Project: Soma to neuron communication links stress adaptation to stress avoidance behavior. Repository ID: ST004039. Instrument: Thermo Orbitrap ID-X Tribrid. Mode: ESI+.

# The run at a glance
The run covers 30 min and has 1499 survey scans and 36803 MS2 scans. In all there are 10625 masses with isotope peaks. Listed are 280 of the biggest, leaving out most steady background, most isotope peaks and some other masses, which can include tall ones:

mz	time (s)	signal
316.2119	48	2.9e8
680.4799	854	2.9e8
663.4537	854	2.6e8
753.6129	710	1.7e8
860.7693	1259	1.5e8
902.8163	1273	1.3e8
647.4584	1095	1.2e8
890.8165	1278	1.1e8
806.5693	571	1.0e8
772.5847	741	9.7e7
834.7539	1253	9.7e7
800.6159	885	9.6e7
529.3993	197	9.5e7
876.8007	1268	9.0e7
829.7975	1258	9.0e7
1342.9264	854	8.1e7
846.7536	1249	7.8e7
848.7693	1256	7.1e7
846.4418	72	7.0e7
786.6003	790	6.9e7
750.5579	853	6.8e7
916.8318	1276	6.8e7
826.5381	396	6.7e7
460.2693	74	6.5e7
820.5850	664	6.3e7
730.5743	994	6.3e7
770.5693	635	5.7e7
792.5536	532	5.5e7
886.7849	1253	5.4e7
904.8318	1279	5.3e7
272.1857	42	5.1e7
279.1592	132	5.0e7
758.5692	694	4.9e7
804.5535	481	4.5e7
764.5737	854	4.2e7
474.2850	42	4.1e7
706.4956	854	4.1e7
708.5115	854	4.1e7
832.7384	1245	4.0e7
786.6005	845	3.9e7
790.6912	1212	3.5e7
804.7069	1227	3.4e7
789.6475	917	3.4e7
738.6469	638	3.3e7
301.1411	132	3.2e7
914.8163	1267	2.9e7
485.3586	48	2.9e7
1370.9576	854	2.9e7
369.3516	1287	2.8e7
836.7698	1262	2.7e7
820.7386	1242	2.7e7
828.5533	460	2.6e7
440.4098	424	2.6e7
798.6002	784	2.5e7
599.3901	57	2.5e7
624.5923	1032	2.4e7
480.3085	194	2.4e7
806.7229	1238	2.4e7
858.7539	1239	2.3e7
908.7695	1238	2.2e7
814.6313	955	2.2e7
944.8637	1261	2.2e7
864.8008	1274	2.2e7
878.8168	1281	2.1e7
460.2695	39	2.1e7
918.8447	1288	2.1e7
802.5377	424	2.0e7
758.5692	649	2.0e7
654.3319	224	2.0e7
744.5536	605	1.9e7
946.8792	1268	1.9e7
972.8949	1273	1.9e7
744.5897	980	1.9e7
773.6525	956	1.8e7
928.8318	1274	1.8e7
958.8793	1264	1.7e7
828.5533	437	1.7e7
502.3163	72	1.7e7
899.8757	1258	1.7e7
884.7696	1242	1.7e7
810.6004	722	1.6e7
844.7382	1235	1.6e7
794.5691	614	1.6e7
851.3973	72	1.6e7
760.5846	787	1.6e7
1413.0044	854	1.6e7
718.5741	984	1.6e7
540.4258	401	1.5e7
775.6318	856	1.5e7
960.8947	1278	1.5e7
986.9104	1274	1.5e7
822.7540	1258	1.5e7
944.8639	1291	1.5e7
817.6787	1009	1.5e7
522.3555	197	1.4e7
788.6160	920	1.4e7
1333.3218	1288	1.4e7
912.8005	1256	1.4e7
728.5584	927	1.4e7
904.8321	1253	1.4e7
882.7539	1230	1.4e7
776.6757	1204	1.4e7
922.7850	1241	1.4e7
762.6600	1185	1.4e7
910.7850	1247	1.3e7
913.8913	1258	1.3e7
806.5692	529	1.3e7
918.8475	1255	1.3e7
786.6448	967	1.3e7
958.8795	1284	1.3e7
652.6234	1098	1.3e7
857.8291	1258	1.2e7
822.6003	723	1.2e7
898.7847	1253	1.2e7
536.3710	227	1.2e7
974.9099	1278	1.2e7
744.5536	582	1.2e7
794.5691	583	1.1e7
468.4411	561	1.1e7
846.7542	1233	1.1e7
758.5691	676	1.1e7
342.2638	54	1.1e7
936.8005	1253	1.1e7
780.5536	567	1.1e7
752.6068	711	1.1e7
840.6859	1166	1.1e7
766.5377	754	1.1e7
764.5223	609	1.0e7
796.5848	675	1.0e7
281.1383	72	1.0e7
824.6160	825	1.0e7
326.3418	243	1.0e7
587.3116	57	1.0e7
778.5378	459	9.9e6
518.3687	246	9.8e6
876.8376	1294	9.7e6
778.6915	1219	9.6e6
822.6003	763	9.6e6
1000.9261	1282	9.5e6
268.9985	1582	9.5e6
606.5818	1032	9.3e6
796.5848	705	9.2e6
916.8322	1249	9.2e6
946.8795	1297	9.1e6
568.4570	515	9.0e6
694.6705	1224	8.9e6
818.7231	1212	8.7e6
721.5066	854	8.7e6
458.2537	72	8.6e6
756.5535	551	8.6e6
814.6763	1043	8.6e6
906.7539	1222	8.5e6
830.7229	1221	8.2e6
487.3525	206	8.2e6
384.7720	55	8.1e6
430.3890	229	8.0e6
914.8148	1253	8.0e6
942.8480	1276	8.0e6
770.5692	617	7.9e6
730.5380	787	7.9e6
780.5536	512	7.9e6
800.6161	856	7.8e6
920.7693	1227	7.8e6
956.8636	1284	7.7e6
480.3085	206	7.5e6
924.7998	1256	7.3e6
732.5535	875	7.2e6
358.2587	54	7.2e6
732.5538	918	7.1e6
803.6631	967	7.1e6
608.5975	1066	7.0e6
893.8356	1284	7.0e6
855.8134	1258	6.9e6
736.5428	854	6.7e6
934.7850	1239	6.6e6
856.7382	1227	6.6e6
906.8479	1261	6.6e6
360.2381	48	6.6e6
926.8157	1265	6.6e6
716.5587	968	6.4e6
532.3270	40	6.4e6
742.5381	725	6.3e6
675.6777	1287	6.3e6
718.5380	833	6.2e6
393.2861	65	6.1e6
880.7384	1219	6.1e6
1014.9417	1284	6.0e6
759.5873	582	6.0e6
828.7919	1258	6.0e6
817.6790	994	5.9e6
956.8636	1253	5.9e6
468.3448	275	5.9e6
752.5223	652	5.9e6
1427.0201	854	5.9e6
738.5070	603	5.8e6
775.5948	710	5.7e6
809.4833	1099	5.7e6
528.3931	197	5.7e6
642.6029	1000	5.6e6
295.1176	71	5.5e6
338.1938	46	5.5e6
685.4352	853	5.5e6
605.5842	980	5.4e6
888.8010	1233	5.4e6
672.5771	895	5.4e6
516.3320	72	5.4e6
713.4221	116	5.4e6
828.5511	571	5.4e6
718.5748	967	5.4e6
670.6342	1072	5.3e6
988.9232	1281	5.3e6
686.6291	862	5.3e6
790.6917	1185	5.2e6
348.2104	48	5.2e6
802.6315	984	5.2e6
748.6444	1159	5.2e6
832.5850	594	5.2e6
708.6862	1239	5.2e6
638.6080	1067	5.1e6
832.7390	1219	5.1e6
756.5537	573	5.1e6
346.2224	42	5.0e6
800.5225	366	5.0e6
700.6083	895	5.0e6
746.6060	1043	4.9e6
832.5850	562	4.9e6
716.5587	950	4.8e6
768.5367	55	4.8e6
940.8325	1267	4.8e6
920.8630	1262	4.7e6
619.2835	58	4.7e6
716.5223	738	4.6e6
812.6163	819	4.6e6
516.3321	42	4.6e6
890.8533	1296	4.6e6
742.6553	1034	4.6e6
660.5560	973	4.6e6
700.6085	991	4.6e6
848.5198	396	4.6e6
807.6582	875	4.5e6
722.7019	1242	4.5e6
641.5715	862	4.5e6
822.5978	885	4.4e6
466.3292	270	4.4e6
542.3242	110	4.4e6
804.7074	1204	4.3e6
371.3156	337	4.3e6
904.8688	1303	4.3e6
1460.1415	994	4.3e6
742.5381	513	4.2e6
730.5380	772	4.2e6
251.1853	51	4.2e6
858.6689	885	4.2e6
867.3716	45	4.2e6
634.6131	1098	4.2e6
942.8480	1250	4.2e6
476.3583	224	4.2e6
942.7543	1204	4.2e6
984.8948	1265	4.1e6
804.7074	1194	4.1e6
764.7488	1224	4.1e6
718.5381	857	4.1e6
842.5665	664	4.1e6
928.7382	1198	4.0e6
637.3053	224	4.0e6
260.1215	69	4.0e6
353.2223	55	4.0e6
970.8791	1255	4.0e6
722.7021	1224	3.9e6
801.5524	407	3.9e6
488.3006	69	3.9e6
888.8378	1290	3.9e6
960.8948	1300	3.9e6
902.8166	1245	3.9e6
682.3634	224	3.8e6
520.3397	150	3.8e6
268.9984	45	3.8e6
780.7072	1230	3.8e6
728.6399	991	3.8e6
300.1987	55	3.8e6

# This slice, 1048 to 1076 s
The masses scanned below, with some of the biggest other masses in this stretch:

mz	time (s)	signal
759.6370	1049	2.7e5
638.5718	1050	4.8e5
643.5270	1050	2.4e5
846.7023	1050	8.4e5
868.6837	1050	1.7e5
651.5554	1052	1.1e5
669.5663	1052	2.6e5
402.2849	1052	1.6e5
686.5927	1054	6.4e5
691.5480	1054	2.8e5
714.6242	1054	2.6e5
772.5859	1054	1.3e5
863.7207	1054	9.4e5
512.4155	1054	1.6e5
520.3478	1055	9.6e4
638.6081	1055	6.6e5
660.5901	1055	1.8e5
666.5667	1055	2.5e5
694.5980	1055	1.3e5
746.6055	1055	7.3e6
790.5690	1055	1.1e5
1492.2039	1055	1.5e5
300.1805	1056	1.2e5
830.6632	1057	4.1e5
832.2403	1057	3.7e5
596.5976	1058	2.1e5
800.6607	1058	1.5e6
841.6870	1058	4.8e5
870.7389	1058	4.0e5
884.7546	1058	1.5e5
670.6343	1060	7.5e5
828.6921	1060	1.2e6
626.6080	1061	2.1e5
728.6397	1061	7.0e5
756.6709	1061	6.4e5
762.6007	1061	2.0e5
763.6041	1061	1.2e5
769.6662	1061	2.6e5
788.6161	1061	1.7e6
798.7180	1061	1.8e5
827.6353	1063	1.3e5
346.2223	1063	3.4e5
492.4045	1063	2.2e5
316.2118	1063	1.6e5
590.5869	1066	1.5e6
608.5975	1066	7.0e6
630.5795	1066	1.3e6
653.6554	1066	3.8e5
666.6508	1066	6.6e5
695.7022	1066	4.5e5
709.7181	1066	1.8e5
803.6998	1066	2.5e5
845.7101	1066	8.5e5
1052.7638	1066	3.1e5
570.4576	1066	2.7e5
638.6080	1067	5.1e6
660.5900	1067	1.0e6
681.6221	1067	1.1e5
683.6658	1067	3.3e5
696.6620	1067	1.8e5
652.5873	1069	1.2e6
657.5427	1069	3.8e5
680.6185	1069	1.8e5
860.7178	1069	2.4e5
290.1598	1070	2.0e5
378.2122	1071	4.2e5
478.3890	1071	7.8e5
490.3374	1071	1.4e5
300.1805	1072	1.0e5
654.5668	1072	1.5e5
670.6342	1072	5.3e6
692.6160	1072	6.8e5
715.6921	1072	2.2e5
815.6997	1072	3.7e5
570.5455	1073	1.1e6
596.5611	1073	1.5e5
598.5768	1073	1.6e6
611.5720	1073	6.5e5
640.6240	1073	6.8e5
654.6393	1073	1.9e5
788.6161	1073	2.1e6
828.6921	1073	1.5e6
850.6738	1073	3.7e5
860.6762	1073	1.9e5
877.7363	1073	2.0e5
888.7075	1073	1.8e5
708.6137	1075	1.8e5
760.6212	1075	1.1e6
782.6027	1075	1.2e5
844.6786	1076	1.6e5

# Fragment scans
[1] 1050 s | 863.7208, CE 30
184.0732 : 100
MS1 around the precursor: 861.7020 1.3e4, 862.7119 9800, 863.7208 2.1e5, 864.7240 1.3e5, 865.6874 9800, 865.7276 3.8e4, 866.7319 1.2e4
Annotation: The ion is C48H100N2O8P+.
Fragment ions:
- 184.0732 C5H15NO4P+

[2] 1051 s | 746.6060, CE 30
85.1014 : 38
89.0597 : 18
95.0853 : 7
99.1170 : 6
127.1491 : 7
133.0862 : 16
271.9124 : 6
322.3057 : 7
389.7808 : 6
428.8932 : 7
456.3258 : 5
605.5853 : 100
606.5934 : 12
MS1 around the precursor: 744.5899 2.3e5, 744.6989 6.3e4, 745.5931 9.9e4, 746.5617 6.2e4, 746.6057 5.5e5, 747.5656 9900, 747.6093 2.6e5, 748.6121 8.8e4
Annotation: The ion is C42H85NO7P+.
Fragment ions:
- 85.1014 C6H13+
- 95.0853 C7H11+
- 99.1170 C7H15+
- 605.5853 C40H77O3+

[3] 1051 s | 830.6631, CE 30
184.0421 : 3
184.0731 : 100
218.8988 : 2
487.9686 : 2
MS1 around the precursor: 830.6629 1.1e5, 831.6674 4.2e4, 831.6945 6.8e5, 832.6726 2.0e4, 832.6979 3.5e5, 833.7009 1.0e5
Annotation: PC 39:1, C47H92NO8P, [M+H]+; phosphatidylcholine by its class-specific fragments.
Fragment ions:
- 184.0731 C5H15NO4P+

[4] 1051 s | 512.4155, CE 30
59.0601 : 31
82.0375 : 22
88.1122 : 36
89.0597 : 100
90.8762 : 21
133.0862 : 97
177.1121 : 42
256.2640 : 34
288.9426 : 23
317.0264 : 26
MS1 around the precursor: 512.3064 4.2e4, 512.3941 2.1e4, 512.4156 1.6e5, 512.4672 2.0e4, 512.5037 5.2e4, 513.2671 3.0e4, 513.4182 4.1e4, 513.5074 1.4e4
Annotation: The ion is C26H58NO8+.
Fragment ions:
- 89.0597 C4H9O2+
- 133.0862 C6H13O3+
- 177.1121 C8H17O4+
- 256.2640 C16H34NO+

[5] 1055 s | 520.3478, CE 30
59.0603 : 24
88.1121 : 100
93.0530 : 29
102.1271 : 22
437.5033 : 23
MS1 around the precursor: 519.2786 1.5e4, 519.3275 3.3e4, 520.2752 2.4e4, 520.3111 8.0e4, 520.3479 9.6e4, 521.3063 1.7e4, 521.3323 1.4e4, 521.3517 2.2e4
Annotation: Fragments with one fitting formula: 88.1121 C5H14N+, 59.0603 C2H7N2+. The spectrum may be mixed.

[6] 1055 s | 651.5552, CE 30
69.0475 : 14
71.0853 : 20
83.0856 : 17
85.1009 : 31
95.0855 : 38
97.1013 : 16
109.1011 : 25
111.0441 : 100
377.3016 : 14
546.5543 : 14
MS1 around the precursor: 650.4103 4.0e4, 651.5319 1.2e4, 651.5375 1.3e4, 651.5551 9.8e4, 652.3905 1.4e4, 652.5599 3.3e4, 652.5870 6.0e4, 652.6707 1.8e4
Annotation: The ion is C40H75O6+.
Fragment ions:
- 71.0853 C5H11+
- 83.0856 C6H11+
- 85.1009 C6H13+
- 95.0855 C7H11+
- 97.1013 C7H13+
- 109.1011 C8H13+
- 111.0441 C6H7O2+

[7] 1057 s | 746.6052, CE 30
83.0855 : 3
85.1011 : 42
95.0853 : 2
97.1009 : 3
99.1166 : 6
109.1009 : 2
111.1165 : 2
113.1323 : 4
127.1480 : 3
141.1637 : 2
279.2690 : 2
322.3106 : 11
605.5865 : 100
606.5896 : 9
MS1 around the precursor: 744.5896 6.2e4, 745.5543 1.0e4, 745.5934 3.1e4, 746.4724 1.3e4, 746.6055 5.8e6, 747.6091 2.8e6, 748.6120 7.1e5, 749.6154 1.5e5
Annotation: C42H85NO7P+; most likely C42H84NO7P as [M+H]+. No structure assigned. Class: Glycerophospholipids.
Fragment ions:
- 85.1011 C6H13+
- 99.1166 C7H15+
- 113.1323 C8H17+
- 322.3106 C21H40NO+
- 605.5865 C40H77O3+

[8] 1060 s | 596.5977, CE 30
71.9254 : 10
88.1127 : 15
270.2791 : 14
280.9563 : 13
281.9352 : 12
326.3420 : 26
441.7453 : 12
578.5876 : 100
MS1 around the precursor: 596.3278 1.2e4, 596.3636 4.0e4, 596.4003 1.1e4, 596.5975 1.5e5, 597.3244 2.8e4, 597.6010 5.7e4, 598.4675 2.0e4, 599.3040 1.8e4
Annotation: C38H78NO3+; most likely C38H77NO3 as [M+H]+. No structure assigned. Class: Sphingolipids.
Fragment ions:
- 88.1127 C5H14N+
- 270.2791 C17H36NO+
- 326.3420 C21H44NO+
- 578.5876 C38H76NO2+

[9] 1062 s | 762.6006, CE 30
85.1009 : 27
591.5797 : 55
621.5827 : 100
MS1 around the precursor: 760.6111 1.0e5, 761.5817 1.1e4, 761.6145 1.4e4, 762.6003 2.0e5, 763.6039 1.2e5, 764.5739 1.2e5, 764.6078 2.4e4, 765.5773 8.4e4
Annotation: The ion is C42H85NO8P+.

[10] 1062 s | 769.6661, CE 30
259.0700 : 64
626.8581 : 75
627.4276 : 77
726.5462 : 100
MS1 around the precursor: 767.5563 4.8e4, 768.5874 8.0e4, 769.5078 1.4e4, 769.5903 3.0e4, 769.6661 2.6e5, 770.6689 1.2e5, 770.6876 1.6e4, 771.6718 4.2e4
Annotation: Tentative composition C45H89N2O7+. This ion alone may not settle the call. Some main peaks are unassigned, so the spectrum may be mixed.

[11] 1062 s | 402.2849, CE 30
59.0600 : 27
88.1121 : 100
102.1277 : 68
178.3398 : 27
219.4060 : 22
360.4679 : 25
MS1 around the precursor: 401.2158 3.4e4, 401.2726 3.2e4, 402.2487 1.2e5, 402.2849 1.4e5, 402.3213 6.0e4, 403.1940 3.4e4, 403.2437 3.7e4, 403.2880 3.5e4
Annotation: Tentative composition C21H40NO6+. This scan alone may not settle the call. The spectrum may be mixed.
Fragment ions:
- 88.1121 C5H14N+
- 102.1277 C6H16N+

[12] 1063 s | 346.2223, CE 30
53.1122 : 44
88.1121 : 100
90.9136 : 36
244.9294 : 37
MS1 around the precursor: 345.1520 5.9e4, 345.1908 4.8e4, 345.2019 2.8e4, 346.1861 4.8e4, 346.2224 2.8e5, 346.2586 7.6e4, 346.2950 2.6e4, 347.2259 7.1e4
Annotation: Tentative composition C17H32NO6+. This scan alone may not settle the call. Some main peaks are unassigned, so the spectrum may be mixed.

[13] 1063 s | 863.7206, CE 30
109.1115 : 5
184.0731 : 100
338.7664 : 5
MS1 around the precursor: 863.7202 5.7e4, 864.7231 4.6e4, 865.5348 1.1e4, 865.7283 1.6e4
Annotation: C48H100N2O8P+; most likely C48H96NO8P as [M+NH4]+. No structure assigned. Class: Glycerophospholipids.
Fragment ions:
- 184.0731 C5H15NO4P+

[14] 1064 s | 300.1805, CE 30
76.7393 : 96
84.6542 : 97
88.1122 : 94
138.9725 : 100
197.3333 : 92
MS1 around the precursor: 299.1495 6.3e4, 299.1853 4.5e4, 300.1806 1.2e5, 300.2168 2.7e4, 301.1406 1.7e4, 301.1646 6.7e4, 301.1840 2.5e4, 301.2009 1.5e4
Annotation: Tentative composition C15H26NO5+. This scan alone may not settle the call. Some main peaks are unassigned, so the spectrum may be mixed.

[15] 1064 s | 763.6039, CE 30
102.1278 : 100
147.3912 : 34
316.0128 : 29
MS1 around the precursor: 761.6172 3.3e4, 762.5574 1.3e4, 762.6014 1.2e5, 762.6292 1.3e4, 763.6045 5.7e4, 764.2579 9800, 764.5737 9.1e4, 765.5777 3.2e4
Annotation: The ion is C42H85NO8P+. Class: Glycerophospholipids. What was isolated is the M+1 isotope of that ion.

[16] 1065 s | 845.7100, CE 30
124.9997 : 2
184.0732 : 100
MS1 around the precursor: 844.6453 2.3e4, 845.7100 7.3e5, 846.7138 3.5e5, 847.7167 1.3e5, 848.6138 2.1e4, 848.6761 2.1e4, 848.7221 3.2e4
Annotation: Tentative composition C48H98N2O7P+.
Fragment ions:
- 184.0732 C5H15NO4P+

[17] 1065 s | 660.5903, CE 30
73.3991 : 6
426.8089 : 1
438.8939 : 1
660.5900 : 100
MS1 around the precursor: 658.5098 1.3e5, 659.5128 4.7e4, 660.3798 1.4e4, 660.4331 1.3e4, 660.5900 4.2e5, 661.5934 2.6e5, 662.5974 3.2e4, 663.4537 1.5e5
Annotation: The ion is C40H79NNaO4+. This ion alone may not settle the call.

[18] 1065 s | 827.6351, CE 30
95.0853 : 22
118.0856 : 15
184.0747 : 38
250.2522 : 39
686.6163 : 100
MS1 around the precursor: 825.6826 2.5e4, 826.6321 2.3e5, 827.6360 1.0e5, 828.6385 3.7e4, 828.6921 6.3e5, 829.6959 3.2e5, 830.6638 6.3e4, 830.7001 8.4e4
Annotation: The ion is C47H89NO8P+. What was isolated is the M+1 isotope of that ion.

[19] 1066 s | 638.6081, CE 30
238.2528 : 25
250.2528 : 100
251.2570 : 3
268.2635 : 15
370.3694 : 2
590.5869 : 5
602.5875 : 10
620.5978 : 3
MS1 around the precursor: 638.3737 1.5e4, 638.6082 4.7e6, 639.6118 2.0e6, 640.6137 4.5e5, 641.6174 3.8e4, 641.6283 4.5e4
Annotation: Probably Cer 40:1;O3, C40H79NO4, as [M+H]+.
Fragment ions:
- 238.2528 C16H32N+
- 250.2528 C17H32N+
- 268.2635 C17H34NO+
- 590.5869 C39H76NO2+
- 602.5875 C40H76NO2+

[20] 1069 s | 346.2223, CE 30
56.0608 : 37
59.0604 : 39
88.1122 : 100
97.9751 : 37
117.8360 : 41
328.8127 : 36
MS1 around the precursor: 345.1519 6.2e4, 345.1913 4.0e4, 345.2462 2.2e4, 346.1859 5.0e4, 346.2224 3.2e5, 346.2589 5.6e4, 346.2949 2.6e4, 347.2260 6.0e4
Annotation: Tentative composition C17H32NO6+. This scan alone may not settle the call.

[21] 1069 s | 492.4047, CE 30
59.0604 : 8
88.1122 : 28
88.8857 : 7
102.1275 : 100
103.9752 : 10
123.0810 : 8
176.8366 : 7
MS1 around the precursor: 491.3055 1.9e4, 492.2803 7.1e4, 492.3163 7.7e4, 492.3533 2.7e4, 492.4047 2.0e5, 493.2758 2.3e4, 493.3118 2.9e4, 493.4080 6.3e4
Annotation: Tentative composition C30H54NO4+. The spectrum may be mixed.
Fragment ions:
- 88.1122 C5H14N+
- 102.1275 C6H16N+
- 123.0810 C8H11O+

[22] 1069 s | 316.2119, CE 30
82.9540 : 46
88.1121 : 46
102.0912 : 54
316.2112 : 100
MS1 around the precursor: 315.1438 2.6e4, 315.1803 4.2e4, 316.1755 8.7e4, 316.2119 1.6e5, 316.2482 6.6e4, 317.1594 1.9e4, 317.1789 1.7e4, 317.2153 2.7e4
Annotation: Tentative composition C16H30NO5+. The spectrum may be mixed.
Fragment ions:
- 88.1121 C5H14N+
- 102.0912 C5H12NO+
- 316.2112 C16H30NO5+ (precursor)

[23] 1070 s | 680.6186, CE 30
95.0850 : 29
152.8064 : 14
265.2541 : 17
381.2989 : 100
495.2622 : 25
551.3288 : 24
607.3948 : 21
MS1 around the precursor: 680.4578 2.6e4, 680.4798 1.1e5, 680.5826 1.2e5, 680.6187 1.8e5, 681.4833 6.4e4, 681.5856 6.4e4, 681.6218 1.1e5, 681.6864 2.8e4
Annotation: Tentative composition C42H82NO5+. The spectrum may be mixed.
Fragment ions:
- 95.0850 C7H11+
- 381.2989 C23H41O4+

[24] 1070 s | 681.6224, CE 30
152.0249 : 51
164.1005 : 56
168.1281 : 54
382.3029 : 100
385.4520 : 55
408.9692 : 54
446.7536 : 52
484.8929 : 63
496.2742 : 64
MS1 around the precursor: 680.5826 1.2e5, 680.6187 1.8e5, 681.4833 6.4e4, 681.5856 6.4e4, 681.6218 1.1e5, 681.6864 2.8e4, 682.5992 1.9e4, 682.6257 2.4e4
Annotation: The ion is C42H82NO5+. What was isolated is the M+1 isotope of that ion. The spectrum may be mixed.

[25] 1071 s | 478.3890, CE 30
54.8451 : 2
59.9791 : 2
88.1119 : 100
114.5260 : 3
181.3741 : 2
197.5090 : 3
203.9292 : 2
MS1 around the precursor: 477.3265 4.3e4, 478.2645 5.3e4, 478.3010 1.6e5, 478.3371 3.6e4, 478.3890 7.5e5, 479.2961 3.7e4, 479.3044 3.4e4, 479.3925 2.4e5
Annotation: The ion is C29H52NO4+.
Fragment ions:
- 88.1119 C5H14N+

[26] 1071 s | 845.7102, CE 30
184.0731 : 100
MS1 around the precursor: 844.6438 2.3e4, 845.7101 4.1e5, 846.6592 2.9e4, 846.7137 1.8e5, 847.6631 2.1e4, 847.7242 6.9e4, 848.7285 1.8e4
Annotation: Tentative composition C48H98N2O7P+.
Fragment ions:
- 184.0731 C5H15NO4P+

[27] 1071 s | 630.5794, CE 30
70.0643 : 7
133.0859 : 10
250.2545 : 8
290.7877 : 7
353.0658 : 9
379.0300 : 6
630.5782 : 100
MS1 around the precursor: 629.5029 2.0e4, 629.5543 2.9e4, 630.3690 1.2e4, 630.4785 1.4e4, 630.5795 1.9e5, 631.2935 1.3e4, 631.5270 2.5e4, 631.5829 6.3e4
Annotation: The ion is C39H77NNaO3+. This ion alone may not settle the call.

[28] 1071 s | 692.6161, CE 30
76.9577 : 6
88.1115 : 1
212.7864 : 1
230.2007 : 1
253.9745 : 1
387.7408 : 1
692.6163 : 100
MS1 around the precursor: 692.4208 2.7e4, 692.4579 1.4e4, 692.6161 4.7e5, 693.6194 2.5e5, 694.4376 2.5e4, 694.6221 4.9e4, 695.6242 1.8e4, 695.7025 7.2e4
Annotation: The ion is C41H83NNaO5+. This ion alone may not settle the call.

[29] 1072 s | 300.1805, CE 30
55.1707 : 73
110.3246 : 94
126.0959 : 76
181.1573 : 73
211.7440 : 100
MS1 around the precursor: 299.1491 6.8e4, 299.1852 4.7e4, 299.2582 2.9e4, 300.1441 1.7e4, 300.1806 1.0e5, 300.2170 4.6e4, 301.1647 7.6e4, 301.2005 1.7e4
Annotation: Tentative composition C15H26NO5+. This scan alone may not settle the call. Some main peaks are unassigned, so the spectrum may be mixed.

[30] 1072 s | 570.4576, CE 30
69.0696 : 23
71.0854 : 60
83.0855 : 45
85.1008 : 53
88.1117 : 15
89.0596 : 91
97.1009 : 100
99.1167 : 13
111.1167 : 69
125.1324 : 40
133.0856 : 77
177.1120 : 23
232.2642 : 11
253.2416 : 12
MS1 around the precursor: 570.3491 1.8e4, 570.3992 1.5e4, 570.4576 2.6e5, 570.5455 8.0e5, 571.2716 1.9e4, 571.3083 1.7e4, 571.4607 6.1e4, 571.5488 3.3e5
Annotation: Tentatively CCCCCCCCCCCCCOCCOCCOCCOCCOCCOCCOCCOCCO or a related isomer (C29H60O9, [M+NH4]+). The spectrum may be mixed.
Fragment ions:
- 69.0696 C5H9+
- 71.0854 C5H11+
- 83.0855 C6H11+
- 85.1008 C6H13+
- 89.0596 C4H9O2+
- 97.1009 C7H13+
- 99.1167 C7H15+
- 111.1167 C8H15+
- 125.1324 C9H17+
- 133.0856 C6H13O3+
- 177.1120 C8H17O4+
Ranked candidates for C29H60O9 [M+NH4]+:
- CCCCCCCCCCCCCOCCOCCOCCOCCOCCOCCOCCOCCO: 0.11
- CC(C)CCCCCCCCCCOCCOCCOCCOCCOCCOCCOCCOCCO: 0.04
- none of these: 0.85

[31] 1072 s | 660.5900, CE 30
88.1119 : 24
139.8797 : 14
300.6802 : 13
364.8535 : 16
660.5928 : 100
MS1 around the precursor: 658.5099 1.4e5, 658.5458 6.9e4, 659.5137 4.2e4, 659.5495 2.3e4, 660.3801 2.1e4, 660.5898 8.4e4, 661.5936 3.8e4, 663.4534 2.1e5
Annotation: Comes out with scan 19, and the two masses fit one molecule, C40H79NO4, as [M+H]+ there and [M+Na]+ here. The ion is then C40H79NNaO4+.

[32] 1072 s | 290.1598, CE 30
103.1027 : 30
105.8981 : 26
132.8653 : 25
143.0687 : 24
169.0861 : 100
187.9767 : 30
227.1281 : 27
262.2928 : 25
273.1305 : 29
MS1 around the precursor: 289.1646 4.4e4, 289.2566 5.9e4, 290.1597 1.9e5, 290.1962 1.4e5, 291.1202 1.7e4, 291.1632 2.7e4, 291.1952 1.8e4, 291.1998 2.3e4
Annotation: Tentative composition C13H24NO6+.

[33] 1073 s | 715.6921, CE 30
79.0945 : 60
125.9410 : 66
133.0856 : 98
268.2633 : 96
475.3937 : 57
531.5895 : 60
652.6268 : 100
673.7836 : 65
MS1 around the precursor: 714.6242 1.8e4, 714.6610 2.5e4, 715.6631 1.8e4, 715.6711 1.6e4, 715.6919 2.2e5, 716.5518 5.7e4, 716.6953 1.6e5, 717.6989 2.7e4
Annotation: Tentative composition C43H91N2O5+. This scan alone may not settle the call.

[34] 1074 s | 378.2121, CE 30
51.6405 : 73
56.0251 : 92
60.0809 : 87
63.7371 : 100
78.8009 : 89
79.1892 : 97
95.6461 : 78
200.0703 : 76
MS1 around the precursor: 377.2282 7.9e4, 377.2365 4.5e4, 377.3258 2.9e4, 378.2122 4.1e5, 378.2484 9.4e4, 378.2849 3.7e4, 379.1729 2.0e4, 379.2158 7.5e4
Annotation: The ion is C17H32NO8+. This scan alone may not settle the call. Some main peaks are unassigned, so the spectrum may be mixed.

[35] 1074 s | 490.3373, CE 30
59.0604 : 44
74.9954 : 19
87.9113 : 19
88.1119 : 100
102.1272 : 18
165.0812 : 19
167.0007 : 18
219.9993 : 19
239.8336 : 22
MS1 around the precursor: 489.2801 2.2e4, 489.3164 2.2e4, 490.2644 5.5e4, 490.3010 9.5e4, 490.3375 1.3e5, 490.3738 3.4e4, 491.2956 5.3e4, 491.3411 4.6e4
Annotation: Fragments with one fitting formula: 102.1272 C6H16N+, 88.1119 C5H14N+, 59.0604 C2H7N2+. The spectrum may be mixed.

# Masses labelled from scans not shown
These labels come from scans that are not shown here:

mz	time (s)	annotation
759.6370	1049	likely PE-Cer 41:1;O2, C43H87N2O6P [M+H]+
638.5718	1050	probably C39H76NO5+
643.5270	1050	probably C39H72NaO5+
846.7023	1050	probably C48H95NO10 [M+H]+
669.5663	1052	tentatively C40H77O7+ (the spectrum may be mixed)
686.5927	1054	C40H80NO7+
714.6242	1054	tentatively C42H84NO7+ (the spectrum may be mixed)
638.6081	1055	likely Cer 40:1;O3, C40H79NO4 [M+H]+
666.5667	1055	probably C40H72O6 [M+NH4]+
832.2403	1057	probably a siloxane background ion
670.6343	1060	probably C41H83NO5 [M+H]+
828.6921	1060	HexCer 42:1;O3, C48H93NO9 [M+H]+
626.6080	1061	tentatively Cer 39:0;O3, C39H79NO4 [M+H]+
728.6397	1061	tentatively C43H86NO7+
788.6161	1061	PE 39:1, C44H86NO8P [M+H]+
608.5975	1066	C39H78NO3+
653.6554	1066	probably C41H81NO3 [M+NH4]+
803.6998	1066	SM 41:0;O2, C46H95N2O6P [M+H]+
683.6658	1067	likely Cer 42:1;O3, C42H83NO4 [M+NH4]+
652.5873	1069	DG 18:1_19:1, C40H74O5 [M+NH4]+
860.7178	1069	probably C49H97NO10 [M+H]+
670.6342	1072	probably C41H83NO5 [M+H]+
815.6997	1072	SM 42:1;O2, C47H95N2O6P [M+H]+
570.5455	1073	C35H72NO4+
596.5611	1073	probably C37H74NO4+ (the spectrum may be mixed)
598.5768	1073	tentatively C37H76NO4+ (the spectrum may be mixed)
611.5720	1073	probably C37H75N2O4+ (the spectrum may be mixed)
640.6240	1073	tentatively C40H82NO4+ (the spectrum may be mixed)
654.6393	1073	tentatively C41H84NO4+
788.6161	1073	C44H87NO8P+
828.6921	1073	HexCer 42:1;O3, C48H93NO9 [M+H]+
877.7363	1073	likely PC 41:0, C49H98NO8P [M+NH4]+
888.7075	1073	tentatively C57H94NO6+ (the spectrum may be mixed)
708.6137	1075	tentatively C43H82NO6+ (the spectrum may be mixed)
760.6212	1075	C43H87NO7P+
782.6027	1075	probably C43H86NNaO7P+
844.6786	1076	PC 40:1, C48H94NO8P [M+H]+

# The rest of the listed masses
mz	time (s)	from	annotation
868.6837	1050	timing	probably [M+Na]+ of the molecule that gives 846.7023 (C48H95NO10)
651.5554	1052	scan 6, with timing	probably [M+H-H2O]+ of the molecule that gives 686.5927 (C40H76O7)
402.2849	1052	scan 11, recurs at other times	tentatively C21H40NO6+ (the spectrum may be mixed) (perhaps background, or a peak's tail)
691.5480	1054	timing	probably [M+Na]+ of the molecule that gives 686.5927 (C40H76O7)
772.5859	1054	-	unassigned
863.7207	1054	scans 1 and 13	probably C48H96NO8P [M+NH4]+
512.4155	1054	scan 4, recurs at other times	C26H58NO8+ (perhaps background, or a peak's tail)
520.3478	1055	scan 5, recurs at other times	unassigned (perhaps background, or a peak's tail)
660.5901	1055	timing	probably [M+Na]+ of the molecule that gives 638.6081 (likely Cer 40:1;O3)
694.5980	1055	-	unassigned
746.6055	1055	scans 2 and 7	probably C42H84NO7P [M+H]+
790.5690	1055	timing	probably [M+2Na-H]+ of the molecule that gives 746.6055 (C42H84NO7P)
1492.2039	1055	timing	probably [2M+H]+ of the molecule that gives 746.6055 (C42H84NO7P)
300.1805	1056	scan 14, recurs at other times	tentatively C15H26NO5+ (the spectrum may be mixed) (perhaps background, or a peak's tail)
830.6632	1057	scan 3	PC 39:1, C47H92NO8P [M+H]+
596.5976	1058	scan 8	probably C38H77NO3 [M+H]+
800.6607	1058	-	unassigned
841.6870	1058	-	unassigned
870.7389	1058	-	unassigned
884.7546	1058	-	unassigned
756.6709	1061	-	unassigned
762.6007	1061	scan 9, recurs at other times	probably C42H85NO8P+ (perhaps background, or a peak's tail)
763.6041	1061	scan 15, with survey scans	probably an isotope peak of 762.6007
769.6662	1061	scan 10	tentatively C45H89N2O7+ (the spectrum may be mixed)
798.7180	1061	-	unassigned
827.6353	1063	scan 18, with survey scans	probably an isotope peak of 826.6321
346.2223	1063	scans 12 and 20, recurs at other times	tentatively C17H32NO6+ (the spectrum may be mixed) (perhaps background, or a peak's tail)
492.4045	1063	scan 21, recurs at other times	tentatively C30H54NO4+ (the spectrum may be mixed) (perhaps background, or a peak's tail)
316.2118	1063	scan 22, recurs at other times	tentatively C16H30NO5+ (the spectrum may be mixed) (perhaps background, or a peak's tail)
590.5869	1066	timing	probably [M+H-H2O]+ of the molecule that gives 608.5975 (C39H77NO3)
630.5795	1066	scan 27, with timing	probably [M+Na]+ of the molecule that gives 608.5975 (C39H77NO3)
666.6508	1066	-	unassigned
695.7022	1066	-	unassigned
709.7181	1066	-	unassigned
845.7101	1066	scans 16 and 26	tentatively C48H98N2O7P+
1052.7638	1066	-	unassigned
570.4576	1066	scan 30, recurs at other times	tentatively CCCCCCCCCCCCCOCCOCCOCCOCCOCCOCCOCCOCCO or an isomer, C29H60O9 [M+NH4]+ (the spectrum may be mixed), usually a lab contaminant (perhaps background, or a peak's tail)
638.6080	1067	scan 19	likely Cer 40:1;O3, C40H79NO4 [M+H]+
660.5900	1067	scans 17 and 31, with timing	probably [M+Na]+ of the molecule that gives 638.6080 (likely Cer 40:1;O3)
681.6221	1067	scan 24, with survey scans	probably an isotope peak of 680.6185
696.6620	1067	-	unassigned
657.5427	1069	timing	probably [M+Na]+ of the molecule that gives 652.5873 (DG 18:1_19:1)
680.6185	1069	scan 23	tentatively C42H82NO5+ (the spectrum may be mixed)
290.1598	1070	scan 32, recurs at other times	tentatively C13H24NO6+ (perhaps background, or a peak's tail)
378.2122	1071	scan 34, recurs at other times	probably C17H32NO8+ (the spectrum may be mixed) (perhaps background, or a peak's tail)
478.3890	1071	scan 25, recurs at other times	C29H52NO4+ (perhaps background, or a peak's tail)
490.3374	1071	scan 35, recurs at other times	unassigned (perhaps background, or a peak's tail)
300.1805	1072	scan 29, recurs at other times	tentatively C15H26NO5+ (the spectrum may be mixed) (perhaps background, or a peak's tail)
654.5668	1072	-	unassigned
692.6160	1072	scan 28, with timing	probably [M+Na]+ of the molecule that gives 670.6342 (C41H83NO5)
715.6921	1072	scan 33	tentatively C43H91N2O5+
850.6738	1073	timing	probably [M+Na]+ of the molecule that gives 828.6921 (HexCer 42:1;O3)
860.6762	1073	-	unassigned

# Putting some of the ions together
- At 1050 s, 2 masses probably come from one molecule, C48H95NO10: 846.7023 [M+H]+ and 868.6837 [M+Na]+.
- At 1054 s, 3 masses probably come from one molecule, C40H76O7: 686.5927 [M+NH4]+, 691.5480 [M+Na]+ and 651.5554 [M+H-H2O]+.
- At 1055 s, 2 masses probably come from one molecule, likely Cer 40:1;O3 (C40H79NO4): 638.6081 [M+H]+ and 660.5901 [M+Na]+.
- At 1055 s, 3 masses probably come from one molecule, C42H84NO7P: 746.6055 [M+H]+, 790.5690 [M+2Na-H]+ and 1492.2039 [2M+H]+.
- At 1066 s, 3 masses probably come from one molecule, C39H77NO3: 608.5975 [M+H]+, 630.5795 [M+Na]+ and 590.5869 [M+H-H2O]+.
- At 1067 s, 2 masses probably come from one molecule, likely Cer 40:1;O3 (C40H79NO4): 638.6080 [M+H]+ and 660.5900 [M+Na]+.
- At 1069 s, 2 masses probably come from one molecule, DG 18:1_19:1 (C40H74O5): 652.5873 [M+NH4]+ and 657.5427 [M+Na]+.
- At 1072 s, 2 masses probably come from one molecule, C41H83NO5: 670.6342 [M+H]+ and 692.6160 [M+Na]+.
- At 1073 s, 2 masses probably come from one molecule, HexCer 42:1;O3 (C48H93NO9): 828.6921 [M+H]+ and 850.6738 [M+Na]+.